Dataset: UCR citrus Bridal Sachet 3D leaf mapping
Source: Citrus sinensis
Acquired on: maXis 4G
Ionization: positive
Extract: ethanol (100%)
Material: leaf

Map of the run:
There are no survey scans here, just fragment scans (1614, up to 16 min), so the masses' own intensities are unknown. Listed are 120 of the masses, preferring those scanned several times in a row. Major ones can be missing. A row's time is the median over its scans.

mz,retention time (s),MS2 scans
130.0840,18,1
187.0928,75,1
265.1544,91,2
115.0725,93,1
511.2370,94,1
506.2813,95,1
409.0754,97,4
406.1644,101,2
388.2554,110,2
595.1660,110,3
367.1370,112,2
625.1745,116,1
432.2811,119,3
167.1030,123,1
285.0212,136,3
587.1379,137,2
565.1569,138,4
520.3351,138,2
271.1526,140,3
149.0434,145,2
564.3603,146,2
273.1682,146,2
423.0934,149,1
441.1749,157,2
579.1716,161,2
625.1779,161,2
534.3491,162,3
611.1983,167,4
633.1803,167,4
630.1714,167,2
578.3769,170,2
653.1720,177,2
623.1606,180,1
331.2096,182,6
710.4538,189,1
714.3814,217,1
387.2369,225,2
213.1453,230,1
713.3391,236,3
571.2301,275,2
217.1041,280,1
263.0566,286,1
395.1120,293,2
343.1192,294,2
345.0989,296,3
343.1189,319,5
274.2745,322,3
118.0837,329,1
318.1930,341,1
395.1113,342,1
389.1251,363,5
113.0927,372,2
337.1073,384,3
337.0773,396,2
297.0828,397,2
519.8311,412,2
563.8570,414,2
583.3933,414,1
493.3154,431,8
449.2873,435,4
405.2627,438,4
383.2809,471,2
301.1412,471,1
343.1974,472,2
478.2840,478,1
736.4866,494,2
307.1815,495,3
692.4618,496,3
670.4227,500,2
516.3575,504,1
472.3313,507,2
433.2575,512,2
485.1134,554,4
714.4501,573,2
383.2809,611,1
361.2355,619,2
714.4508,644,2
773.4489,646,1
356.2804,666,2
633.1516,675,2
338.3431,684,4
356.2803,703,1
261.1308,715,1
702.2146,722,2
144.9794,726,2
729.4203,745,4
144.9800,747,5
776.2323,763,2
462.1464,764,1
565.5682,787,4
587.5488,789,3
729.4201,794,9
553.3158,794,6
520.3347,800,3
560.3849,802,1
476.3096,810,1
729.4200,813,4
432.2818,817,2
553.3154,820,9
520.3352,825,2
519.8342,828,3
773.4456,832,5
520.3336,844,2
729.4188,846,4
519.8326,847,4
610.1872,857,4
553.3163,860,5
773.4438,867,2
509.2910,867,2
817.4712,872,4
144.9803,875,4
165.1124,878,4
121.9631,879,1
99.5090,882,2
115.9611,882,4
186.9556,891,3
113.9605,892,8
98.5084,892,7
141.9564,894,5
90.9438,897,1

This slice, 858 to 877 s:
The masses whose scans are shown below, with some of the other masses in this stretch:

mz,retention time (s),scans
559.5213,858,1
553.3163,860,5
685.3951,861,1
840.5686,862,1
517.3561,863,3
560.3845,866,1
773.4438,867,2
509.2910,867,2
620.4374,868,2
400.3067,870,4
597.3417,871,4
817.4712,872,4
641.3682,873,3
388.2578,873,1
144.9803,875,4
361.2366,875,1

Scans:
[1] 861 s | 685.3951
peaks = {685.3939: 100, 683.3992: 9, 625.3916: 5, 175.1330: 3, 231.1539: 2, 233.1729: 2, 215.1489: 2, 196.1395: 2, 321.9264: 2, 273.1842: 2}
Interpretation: Composition C34H62KO11+; not identified further. Another ion of the same compound would help confirm this.

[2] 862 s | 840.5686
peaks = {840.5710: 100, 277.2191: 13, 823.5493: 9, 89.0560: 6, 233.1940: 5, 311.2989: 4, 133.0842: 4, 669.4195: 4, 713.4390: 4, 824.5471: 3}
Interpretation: Composition C42H82NO15+; not identified further. This scan alone may not settle the call.

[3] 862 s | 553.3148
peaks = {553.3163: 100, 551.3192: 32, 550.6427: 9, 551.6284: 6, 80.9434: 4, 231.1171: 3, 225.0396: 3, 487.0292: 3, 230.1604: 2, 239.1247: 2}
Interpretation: Tentative composition C28H50KO8+. Another ion of the same compound would help confirm this.

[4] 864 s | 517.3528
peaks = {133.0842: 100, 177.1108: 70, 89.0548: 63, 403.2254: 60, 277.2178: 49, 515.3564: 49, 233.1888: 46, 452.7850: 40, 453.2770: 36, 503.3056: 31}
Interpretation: Tentative composition C28H51O8+. What was isolated is the M+2 isotope of that ion.

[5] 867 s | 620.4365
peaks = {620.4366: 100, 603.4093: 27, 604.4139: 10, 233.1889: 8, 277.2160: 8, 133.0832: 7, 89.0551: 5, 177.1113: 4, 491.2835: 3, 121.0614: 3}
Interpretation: [M+NH4]+ of C32H58O10; best candidate, uncertain: Igepal CA, CC(C)(C)CC(C)(C)c1ccc(OCCOCCOCCOCCOCCOCCOCCOCCOCCO)cc1. Estimated probability 0.60. Likely class: Benzene and substituted derivatives.
Peak assignments:
620.4366 = C32H62NO10+ (precursor)
603.4093 = C32H59O10+ loss of NH3
491.2835 = C24H43O10+
277.2160 = C18H29O2+
Ranked candidates for C32H58O10 [M+NH4]+:
Igepal CA, CC(C)(C)CC(C)(C)c1ccc(OCCOCCOCCOCCOCCOCCOCCOCCOCCO)cc1 60%
CCCCCCCCc1ccc(OCCOCCOCCOCCOCCOCCOCCOCCOCCO)cc1 13%
none of these 27%

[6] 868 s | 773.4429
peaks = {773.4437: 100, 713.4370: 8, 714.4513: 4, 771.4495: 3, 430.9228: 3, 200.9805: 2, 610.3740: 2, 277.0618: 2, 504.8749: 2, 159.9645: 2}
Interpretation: Tentative composition C41H66NaO12+.

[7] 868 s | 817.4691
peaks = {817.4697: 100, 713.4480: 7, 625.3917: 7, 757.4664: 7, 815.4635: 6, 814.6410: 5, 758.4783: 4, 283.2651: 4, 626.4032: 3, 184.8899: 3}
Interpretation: Tentative composition C40H74KO14+. Another ion of the same compound would help confirm this.

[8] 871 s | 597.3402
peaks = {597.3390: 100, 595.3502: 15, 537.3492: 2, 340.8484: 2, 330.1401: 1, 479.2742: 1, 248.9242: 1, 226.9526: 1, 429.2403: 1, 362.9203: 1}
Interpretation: Composition C30H54KO9+; not identified further. Another ion of the same compound would help confirm this.

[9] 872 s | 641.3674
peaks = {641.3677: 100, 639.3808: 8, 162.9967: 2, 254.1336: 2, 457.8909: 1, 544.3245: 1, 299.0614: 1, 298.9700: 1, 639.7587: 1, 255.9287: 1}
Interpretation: Composition C32H58KO10+; not identified further. Another ion of the same compound would help confirm this.

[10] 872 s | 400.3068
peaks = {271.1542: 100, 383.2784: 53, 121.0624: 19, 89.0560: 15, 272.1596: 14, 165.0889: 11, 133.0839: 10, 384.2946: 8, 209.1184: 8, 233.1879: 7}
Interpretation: [M+NH4]+ of C22H38O5; best candidate, uncertain: Triton X-45(n=4), CC(C)(C)CC(C)(C)c1ccc(OCCOCCOCCOCCO)cc1. Estimated probability 0.67. Likely class: Benzene and substituted derivatives.
Peak assignments:
383.2784 = C22H39O5+ loss of NH3
271.1542 = C14H23O5+
165.0889 = C10H13O2+
Ranked candidates for C22H38O5 [M+NH4]+:
Triton X-45(n=4), CC(C)(C)CC(C)(C)c1ccc(OCCOCCOCCOCCO)cc1 67%
CCCCCC(C)(C)c1ccc(OCCOCCOCCOCCO)cc1 3%
none of these 30%

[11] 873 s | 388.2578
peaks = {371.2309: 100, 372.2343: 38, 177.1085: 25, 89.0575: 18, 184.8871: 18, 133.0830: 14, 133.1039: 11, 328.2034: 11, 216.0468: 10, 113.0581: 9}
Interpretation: Tentative composition C16H38NO9+. This scan alone may not settle the call.

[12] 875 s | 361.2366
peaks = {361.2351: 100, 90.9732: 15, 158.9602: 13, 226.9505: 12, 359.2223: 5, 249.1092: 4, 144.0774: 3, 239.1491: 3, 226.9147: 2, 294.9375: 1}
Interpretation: Tentative composition C20H34NaO4+. This scan alone may not settle the call.

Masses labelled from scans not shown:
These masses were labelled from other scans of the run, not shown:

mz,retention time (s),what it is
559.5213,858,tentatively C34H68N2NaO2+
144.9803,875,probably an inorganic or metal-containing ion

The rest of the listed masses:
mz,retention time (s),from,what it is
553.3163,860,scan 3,tentatively C28H50KO8+
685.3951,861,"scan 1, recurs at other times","probably C34H62KO11+ (perhaps background, or a peak's tail)"
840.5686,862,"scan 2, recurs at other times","probably C42H82NO15+ (perhaps background, or a peak's tail)"
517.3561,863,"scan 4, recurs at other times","perhaps an isotope peak of C28H51O8+ (perhaps background, or a peak's tail)"
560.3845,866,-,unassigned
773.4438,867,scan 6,tentatively C41H66NaO12+
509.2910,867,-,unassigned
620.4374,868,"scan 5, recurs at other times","tentatively Igepal CA, C32H58O10 [M+NH4]+, usually a lab contaminant (perhaps background, or a peak's tail)"
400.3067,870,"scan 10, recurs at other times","tentatively Triton X-45(n=4), C22H38O5 [M+NH4]+, usually a lab contaminant (perhaps background, or a peak's tail)"
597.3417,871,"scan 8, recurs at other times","probably C30H54KO9+ (perhaps background, or a peak's tail)"
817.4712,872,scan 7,tentatively C40H74KO14+
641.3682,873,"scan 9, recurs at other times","probably C32H58KO10+ (perhaps background, or a peak's tail)"
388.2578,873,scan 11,tentatively C16H38NO9+
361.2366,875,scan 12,tentatively C20H34NaO4+